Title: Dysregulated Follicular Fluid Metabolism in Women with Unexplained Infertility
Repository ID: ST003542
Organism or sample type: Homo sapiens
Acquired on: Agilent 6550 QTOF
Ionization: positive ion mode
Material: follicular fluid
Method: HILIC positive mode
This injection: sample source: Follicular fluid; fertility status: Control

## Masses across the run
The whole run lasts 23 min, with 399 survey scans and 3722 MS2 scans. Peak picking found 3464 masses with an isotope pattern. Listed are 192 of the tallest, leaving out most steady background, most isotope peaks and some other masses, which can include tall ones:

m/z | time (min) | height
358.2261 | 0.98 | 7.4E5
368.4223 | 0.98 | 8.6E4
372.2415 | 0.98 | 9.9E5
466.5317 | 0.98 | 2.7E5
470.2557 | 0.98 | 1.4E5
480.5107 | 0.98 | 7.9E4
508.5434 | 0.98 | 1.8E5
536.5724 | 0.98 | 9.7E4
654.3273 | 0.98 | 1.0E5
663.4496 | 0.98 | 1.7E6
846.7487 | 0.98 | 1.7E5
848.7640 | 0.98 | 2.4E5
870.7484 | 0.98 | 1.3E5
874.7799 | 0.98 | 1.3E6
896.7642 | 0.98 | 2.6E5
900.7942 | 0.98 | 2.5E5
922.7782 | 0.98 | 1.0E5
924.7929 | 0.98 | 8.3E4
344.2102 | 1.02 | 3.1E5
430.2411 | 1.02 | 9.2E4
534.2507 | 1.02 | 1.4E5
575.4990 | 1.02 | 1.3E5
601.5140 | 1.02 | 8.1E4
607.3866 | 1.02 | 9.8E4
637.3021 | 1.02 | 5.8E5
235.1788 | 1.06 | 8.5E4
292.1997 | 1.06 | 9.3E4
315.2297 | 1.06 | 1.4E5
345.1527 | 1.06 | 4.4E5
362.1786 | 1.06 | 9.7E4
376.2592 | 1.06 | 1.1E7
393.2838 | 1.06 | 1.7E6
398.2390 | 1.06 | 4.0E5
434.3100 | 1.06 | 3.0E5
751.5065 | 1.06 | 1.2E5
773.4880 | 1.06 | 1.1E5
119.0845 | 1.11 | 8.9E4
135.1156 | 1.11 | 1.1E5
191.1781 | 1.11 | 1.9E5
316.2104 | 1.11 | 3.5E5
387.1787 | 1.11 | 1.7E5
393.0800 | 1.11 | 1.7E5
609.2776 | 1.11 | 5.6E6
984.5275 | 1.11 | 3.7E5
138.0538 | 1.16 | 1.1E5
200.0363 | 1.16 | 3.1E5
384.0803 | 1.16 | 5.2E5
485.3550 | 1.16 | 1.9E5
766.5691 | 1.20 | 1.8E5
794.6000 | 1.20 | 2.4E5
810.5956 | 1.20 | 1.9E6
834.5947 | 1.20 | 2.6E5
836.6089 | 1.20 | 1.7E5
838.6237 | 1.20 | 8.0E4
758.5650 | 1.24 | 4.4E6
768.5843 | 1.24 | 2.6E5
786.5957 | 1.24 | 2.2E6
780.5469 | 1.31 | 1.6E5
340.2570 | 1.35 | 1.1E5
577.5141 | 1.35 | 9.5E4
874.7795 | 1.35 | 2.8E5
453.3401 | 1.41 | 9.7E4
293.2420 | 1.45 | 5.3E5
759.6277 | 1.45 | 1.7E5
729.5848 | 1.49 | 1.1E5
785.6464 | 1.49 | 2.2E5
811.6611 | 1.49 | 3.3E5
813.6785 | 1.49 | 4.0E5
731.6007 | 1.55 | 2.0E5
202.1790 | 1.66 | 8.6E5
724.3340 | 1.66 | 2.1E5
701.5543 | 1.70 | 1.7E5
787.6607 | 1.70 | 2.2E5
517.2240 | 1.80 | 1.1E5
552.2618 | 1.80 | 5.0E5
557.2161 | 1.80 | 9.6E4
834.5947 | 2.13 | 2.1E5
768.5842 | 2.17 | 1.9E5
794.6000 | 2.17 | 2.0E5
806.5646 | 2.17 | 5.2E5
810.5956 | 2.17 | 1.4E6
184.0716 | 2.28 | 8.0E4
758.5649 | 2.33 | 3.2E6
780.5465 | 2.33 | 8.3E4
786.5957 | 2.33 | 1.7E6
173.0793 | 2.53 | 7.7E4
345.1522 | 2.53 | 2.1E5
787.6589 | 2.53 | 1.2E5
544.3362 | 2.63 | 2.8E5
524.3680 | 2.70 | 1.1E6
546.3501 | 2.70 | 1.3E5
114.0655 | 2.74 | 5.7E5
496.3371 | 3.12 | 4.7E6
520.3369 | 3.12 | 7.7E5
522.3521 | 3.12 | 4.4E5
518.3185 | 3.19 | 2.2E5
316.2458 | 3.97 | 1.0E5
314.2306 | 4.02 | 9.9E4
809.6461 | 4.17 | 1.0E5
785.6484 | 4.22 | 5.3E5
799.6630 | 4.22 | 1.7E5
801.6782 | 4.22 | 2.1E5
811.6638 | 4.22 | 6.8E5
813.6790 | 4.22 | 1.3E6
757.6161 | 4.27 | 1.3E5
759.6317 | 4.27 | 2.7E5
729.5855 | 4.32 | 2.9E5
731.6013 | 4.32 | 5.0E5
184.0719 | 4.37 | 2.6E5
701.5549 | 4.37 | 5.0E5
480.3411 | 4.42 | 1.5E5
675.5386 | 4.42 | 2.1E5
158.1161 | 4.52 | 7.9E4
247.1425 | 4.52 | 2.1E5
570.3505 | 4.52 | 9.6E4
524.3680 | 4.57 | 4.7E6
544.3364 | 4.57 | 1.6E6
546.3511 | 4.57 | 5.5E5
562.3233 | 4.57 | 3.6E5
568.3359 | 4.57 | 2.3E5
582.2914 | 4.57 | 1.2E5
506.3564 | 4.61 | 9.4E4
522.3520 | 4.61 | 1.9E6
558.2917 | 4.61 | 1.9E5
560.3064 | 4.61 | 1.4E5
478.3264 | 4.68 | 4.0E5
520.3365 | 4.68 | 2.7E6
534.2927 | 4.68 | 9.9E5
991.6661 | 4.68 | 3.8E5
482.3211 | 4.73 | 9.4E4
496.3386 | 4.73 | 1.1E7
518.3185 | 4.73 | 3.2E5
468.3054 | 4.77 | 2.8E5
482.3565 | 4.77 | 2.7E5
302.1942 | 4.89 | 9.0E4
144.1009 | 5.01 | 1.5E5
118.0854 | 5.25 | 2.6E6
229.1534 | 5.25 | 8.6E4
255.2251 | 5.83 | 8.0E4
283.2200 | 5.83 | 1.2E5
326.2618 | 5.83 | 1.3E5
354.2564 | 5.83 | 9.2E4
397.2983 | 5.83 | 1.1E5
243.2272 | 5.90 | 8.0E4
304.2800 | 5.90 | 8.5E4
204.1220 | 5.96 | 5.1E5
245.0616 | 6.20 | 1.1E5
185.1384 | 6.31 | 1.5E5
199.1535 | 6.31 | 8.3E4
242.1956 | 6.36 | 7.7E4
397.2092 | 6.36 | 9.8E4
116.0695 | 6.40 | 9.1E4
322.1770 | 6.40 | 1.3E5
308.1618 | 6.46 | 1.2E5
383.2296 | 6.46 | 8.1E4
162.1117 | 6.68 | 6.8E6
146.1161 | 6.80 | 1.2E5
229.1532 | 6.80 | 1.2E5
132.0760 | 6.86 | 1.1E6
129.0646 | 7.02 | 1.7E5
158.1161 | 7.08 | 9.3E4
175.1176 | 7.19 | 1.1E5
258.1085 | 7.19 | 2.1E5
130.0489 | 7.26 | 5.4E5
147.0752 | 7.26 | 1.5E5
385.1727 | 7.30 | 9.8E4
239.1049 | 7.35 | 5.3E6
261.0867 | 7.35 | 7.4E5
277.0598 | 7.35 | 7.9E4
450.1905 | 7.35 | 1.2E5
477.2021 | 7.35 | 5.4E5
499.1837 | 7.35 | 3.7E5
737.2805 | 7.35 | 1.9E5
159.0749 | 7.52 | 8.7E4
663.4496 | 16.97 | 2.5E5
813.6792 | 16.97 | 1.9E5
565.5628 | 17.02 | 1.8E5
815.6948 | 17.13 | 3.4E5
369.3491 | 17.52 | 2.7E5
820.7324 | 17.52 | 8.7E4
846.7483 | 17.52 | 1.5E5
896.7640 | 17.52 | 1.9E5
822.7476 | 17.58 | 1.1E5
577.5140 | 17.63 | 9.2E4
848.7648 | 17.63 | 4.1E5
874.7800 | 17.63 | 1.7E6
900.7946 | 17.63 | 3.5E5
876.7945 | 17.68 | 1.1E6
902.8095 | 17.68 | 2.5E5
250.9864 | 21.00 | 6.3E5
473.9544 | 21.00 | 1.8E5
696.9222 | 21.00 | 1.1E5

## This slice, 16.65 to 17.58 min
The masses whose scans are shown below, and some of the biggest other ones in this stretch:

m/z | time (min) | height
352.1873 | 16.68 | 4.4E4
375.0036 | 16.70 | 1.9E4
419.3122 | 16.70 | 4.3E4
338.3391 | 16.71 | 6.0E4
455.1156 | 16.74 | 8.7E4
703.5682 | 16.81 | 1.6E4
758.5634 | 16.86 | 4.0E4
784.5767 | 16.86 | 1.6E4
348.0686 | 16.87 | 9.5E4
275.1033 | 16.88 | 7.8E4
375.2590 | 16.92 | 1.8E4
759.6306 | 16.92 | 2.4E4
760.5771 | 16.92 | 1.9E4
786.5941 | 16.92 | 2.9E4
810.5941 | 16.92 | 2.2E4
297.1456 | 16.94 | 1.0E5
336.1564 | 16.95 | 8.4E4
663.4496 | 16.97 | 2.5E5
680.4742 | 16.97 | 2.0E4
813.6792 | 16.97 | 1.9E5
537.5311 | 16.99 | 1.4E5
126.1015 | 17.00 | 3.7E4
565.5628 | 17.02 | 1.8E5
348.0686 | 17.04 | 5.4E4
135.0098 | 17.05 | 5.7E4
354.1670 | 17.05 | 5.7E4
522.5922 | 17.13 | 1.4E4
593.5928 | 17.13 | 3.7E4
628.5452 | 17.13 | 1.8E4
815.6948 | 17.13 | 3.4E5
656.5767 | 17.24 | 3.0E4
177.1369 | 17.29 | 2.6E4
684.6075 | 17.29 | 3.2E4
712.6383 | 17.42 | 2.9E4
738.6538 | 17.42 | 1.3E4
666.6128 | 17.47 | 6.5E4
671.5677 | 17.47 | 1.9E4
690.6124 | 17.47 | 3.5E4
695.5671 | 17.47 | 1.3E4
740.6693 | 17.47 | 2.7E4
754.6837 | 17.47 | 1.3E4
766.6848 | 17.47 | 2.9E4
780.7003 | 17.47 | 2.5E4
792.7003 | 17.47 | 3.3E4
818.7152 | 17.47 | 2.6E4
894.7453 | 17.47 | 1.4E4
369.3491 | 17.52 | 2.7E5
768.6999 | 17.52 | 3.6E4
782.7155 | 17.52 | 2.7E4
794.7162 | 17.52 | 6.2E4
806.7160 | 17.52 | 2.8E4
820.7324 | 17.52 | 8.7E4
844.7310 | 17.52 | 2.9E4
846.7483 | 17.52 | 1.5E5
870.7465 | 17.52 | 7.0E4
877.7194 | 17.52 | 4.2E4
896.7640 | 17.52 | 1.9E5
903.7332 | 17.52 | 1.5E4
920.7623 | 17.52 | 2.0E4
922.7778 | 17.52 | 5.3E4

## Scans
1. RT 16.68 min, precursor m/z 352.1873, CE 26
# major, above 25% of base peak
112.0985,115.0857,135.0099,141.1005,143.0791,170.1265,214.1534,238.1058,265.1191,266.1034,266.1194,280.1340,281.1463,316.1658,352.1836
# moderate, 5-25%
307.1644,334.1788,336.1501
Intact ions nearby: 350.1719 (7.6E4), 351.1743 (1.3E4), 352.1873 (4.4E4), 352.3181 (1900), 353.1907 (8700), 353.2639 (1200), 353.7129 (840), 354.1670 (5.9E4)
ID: Mass differences fit 2 H2O to 316.1658. Fragments with one fitting formula: 115.0857 C5H11N2O+.

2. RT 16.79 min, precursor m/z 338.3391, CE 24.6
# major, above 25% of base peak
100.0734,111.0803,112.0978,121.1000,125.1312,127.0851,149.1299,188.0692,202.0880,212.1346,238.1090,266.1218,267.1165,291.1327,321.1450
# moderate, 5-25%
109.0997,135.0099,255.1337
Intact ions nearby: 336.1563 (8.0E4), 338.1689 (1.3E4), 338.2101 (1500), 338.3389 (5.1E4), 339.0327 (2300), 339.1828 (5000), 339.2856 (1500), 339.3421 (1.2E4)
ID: Best ion formula, uncertain: C22H44NO+. This scan alone may not settle the call. Much of the strong signal is not assigned to this ion.

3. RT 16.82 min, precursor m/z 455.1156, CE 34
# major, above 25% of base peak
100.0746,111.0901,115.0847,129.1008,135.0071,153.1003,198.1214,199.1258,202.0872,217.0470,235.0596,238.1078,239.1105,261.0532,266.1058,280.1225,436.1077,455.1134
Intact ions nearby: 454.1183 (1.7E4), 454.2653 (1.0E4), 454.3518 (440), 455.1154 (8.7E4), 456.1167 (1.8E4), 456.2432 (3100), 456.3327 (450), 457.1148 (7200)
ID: Fragments with one fitting formula: 129.1008 C6H13N2O+, 100.0746 C5H10NO+.

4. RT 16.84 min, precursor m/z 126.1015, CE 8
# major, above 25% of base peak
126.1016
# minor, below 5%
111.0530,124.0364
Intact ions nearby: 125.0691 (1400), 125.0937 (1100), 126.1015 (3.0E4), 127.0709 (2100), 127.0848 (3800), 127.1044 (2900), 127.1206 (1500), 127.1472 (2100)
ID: Ion formula C6H12N3+; adduct and structure open. This scan alone may not settle the call.

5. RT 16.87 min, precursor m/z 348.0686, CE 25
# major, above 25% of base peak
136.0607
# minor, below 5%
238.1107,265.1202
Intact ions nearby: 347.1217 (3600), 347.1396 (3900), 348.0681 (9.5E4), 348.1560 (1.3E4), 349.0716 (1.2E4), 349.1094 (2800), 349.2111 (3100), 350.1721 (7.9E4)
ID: [M+H]+ of C10H14N5O7P; probably adenosine 5'-monophosphate, Nc1ncnc2c1ncn2C1OC(COP(=O)(O)O)C(O)C1O or a near isomer.
Peaks: 136.0607 C5H6N5+
Structure candidates for C10H14N5O7P [M+H]+, most likely first: adenosine 5'-monophosphate, Nc1ncnc2c1ncn2C1OC(COP(=O)(O)O)C(O)C1O (0.40); other (0.60)

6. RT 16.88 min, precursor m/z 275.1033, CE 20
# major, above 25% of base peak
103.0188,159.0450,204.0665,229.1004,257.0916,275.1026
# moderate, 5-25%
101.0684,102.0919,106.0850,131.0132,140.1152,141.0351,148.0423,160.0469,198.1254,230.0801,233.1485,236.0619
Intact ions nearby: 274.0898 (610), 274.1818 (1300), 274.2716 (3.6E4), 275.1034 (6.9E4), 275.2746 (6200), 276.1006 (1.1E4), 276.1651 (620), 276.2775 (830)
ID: Mass differences fit H2O to 257.0916. Fragments with one fitting formula: 106.0850 C4H12NO2+.

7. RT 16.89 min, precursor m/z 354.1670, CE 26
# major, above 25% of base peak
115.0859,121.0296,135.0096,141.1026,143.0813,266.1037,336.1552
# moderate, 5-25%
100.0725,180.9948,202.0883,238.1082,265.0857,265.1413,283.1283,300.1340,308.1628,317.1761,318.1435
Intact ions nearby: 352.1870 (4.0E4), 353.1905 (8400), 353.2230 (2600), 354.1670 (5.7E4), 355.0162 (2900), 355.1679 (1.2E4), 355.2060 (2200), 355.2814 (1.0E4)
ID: Mass differences fit H2O to 336.1552, CH2O2 to 308.1628. Fragments with one fitting formula: 115.0859 C5H11N2O+.

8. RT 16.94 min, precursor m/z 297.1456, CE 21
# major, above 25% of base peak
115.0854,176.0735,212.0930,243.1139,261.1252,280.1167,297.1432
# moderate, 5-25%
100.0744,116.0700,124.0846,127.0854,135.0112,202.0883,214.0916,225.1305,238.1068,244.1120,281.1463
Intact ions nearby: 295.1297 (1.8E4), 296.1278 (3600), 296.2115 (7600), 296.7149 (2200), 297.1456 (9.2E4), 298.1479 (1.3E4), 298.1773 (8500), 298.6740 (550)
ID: Mass differences fit 2 H2O to 261.1252, 3 H2O to 243.1139. Fragments with one fitting formula: 127.0854 C6H11N2O+, 116.0700 C5H10NO2+, 115.0854 C5H11N2O+, 100.0744 C5H10NO+.

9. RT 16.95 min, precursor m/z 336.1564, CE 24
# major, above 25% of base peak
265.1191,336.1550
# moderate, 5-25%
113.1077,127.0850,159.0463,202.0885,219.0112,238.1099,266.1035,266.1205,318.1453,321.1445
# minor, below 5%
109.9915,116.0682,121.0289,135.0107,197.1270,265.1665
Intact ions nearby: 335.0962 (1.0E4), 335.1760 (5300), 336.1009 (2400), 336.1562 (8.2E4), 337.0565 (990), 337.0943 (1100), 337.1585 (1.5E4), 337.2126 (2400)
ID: Candidate ion formulas, none certain: C13H26N3O5S+, score 0.24.

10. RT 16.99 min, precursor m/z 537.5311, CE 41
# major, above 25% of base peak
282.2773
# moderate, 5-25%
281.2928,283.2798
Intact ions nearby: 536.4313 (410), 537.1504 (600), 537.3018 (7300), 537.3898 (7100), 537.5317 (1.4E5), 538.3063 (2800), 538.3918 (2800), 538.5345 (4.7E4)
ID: [M+H]+ of C34H68N2O2; a weak lead is N-[2-(hexadecanoylamino)ethyl]hexadecanamide, CCCCCCCCCCCCCCCC(=O)NCCNC(=O)CCCCCCCCCCCCCCC or something close to it. Likely class: Fatty Acyls.
Peaks: 282.2773 C18H36NO+; 281.2928 C18H37N2+

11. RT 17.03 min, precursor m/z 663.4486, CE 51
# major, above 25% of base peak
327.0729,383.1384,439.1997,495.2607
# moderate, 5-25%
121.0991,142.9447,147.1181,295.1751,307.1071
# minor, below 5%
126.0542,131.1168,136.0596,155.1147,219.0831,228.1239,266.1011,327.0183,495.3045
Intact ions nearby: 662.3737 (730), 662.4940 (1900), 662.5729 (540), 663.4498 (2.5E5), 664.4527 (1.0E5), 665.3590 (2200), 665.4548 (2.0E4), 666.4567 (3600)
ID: Ion formula C42H64O4P+; adduct and structure open. This scan alone may not settle the call.
Peaks: 495.2607 C30H40O4P+; 439.1997 C26H32O4P+; 383.1384 C22H24O4P+; 307.1071 C16H20O4P+

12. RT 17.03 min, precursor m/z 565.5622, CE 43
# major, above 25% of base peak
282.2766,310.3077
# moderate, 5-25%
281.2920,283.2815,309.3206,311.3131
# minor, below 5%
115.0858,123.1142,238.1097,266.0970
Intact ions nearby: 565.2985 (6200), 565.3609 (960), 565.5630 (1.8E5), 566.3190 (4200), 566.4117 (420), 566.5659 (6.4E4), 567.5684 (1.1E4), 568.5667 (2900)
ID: [M+H]+ of C36H72N2O2; probably N-[2-(hexadecanoylamino)ethyl]octadecanamide, CCCCCCCCCCCCCCCCCC(=O)NCCNC(=O)CCCCCCCCCCCCCCC or a near isomer.
Peaks: 310.3077 C20H40NO+; 282.2766 C18H36NO+; 281.2920 C18H37N2+

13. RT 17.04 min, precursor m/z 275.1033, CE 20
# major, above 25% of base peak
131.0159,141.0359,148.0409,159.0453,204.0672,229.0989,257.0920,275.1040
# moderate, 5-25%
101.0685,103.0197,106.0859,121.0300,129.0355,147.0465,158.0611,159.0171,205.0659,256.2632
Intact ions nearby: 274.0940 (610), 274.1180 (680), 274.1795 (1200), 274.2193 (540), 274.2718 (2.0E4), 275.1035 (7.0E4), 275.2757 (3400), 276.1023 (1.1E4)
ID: Mass differences fit H2O to 257.0920, CH2O2 to 229.0989.

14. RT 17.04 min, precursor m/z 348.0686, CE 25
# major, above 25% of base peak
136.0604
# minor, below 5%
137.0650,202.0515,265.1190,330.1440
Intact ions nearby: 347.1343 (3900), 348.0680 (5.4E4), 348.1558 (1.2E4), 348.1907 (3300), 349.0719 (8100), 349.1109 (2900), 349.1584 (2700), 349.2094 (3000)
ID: [M+H]+ of C10H14N5O7P; probably adenosine 5'-monophosphate, Nc1ncnc2c1ncn2C1OC(COP(=O)(O)O)C(O)C1O or a near isomer.
Peaks: 136.0604 C5H6N5+
Structure candidates for C10H14N5O7P [M+H]+, most likely first: adenosine 5'-monophosphate, Nc1ncnc2c1ncn2C1OC(COP(=O)(O)O)C(O)C1O (0.39); other (0.61)

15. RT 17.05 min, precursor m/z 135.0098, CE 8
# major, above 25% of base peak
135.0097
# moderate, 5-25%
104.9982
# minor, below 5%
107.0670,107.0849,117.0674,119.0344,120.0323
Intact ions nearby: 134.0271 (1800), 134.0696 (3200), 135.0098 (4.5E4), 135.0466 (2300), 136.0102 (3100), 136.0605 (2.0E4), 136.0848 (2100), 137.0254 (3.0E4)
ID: Mass differences fit CH2O to 104.9982.

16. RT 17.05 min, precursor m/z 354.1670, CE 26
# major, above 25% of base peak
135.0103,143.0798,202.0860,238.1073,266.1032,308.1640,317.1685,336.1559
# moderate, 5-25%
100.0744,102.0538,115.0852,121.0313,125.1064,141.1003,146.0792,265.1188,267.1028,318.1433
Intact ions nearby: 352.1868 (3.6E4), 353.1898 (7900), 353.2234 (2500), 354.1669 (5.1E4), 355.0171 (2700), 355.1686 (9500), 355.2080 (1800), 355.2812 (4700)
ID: Mass differences fit H2O to 336.1559. Fragments with one fitting formula: 125.1064 C7H13N2+, 102.0538 C4H8NO2+, 100.0744 C5H10NO+.

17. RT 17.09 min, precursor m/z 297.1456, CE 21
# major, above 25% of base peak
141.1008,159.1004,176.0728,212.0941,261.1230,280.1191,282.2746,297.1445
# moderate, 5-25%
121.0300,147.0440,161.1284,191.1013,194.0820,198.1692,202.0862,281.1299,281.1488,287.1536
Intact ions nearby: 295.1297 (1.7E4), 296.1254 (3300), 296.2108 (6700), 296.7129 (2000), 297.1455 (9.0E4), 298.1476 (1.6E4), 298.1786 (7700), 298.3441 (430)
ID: Mass differences fit NH3 to 280.1191. Fragments with one fitting formula: 159.1004 C8H15O3+, 141.1008 C7H13N2O+.

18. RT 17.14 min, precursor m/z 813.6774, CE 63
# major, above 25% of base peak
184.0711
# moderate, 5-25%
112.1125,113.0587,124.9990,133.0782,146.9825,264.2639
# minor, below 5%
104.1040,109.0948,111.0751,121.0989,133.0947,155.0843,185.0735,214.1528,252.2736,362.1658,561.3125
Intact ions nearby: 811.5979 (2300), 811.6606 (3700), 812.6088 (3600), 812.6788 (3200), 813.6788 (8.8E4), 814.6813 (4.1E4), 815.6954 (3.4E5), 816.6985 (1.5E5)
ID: Lipid SM 42:2;O2 (C47H93N2O6P, [M+H]+); chains and positions are not fixed. This scan alone may not settle the call.
Peaks: 184.0711 C5H15NO4P+; 146.9825 C4H4O4P+; 124.9990 C2H6O4P+; 113.0587 C6H9O2+

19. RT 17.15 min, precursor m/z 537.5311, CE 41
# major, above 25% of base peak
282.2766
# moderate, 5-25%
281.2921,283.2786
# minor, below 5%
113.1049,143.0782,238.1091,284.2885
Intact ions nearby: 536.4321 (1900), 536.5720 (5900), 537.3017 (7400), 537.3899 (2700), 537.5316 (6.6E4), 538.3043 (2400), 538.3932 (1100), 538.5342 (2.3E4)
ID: [M+H]+ of C34H68N2O2; a weak lead is N-[2-(hexadecanoylamino)ethyl]hexadecanamide, CCCCCCCCCCCCCCCC(=O)NCCNC(=O)CCCCCCCCCCCCCCC or something close to it. Likely class: Fatty Acyls. This scan alone may not settle the call.
Peaks: 282.2766 C18H36NO+; 281.2921 C18H37N2+

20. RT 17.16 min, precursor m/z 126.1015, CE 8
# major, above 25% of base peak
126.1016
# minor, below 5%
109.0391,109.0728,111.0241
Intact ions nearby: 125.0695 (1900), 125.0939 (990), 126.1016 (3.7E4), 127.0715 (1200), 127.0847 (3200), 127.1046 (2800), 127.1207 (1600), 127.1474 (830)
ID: Best ion formula, uncertain: C6H12N3+.

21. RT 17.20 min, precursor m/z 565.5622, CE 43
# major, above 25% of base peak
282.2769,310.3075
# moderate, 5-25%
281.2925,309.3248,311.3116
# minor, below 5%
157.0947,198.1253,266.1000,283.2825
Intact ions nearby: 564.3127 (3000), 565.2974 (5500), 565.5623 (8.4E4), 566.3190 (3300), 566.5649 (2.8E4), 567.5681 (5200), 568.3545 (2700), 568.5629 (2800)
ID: [M+H]+ of C36H72N2O2; probably N-[2-(hexadecanoylamino)ethyl]octadecanamide, CCCCCCCCCCCCCCCCCC(=O)NCCNC(=O)CCCCCCCCCCCCCCC or a near isomer.
Peaks: 310.3075 C20H40NO+; 309.3248 C20H41N2+; 282.2769 C18H36NO+; 281.2925 C18H37N2+

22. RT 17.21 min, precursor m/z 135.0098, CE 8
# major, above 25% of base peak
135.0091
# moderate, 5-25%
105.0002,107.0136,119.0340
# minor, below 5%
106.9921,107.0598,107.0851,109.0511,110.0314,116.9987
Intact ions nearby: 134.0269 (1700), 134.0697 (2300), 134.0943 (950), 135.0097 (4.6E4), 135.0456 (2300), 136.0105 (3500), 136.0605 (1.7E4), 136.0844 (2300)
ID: Mass differences fit H2O to 116.9987, CH2O to 105.0002.

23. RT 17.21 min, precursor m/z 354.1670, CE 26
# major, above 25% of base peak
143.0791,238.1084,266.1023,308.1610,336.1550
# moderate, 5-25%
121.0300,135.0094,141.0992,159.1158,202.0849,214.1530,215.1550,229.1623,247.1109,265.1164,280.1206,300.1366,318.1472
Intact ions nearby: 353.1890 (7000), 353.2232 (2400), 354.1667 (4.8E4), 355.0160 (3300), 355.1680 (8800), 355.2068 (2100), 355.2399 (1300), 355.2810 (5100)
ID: Mass differences fit CH2O2 to 308.1610, 3 H2O to 300.1366. Fragments with one fitting formula: 159.1158 C12H15+.

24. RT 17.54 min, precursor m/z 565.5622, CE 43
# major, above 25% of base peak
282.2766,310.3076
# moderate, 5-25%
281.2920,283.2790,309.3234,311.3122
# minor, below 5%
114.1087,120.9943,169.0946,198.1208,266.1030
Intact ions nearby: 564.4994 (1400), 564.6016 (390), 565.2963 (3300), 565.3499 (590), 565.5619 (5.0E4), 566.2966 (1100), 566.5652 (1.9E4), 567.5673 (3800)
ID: [M+H]+ of C36H72N2O2; probably N-[2-(hexadecanoylamino)ethyl]octadecanamide, CCCCCCCCCCCCCCCCCC(=O)NCCNC(=O)CCCCCCCCCCCCCCC or a near isomer.
Peaks: 310.3076 C20H40NO+; 309.3234 C20H41N2+; 282.2766 C18H36NO+; 281.2920 C18H37N2+

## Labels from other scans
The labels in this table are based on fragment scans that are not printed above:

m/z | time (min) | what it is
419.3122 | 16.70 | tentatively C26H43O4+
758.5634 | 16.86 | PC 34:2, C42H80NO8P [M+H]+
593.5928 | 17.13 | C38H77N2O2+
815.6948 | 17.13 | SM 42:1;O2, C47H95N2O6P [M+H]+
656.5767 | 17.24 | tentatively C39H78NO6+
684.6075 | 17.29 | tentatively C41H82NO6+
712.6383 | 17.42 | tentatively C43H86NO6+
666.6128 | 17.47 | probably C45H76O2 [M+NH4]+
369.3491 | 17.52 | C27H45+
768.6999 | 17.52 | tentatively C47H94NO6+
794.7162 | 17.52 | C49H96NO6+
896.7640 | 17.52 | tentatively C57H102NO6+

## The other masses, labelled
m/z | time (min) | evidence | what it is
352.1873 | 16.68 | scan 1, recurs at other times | unassigned (perhaps background, or a peak's tail)
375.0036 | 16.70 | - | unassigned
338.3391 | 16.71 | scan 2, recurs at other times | tentatively C22H44NO+ (the spectrum may be mixed) (perhaps background, or a peak's tail)
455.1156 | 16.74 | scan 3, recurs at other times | unassigned (perhaps background, or a peak's tail)
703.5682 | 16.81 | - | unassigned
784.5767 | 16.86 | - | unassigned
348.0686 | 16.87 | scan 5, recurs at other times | likely adenosine 5'-monophosphate or an isomer, C10H14N5O7P [M+H]+ (perhaps background, or a peak's tail)
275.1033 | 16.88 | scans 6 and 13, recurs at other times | unassigned (perhaps background, or a peak's tail)
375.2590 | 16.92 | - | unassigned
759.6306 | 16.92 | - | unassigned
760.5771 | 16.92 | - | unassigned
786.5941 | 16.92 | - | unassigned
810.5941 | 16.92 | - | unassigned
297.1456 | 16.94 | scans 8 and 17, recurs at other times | unassigned (perhaps background, or a peak's tail)
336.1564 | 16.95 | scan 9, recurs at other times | unassigned (perhaps background, or a peak's tail)
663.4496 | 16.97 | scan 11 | probably C42H64O4P+
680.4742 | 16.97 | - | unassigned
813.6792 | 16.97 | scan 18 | likely SM 42:2;O2, C47H93N2O6P [M+H]+
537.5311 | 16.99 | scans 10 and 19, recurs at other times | tentatively N-[2-(hexadecanoylamino)ethyl]hexadecanamide or an isomer, C34H68N2O2 [M+H]+, usually a lab contaminant (perhaps background, or a peak's tail)
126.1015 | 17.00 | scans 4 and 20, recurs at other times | probably C6H12N3+ (perhaps background, or a peak's tail)
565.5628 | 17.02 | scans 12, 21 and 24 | likely N-[2-(hexadecanoylamino)ethyl]octadecanamide or an isomer, C36H72N2O2 [M+H]+, usually a lab contaminant
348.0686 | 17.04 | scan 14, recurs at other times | likely adenosine 5'-monophosphate or an isomer, C10H14N5O7P [M+H]+ (perhaps background, or a peak's tail)
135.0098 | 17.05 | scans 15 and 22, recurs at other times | unassigned (perhaps background, or a peak's tail)
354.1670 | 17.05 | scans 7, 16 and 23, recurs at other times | unassigned (perhaps background, or a peak's tail)
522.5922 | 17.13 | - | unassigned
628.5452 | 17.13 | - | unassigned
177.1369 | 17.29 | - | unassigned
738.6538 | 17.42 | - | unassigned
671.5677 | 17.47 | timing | probably [M+Na]+ of the molecule that gives 666.6128 (C45H76O2)
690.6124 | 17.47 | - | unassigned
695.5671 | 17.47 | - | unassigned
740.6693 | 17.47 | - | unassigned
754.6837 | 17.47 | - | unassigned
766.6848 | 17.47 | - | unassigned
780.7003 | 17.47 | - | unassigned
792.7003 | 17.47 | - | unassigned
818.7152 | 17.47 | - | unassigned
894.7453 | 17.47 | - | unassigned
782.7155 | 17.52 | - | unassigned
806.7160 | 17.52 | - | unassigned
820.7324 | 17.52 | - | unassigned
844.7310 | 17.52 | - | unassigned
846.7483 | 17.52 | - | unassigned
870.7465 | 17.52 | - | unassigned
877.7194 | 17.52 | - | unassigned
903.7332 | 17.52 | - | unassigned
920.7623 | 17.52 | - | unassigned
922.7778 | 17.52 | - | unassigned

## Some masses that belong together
- At 17.47 min, 2 masses probably come from one molecule, C45H76O2: 666.6128 [M+NH4]+ and 671.5677 [M+Na]+.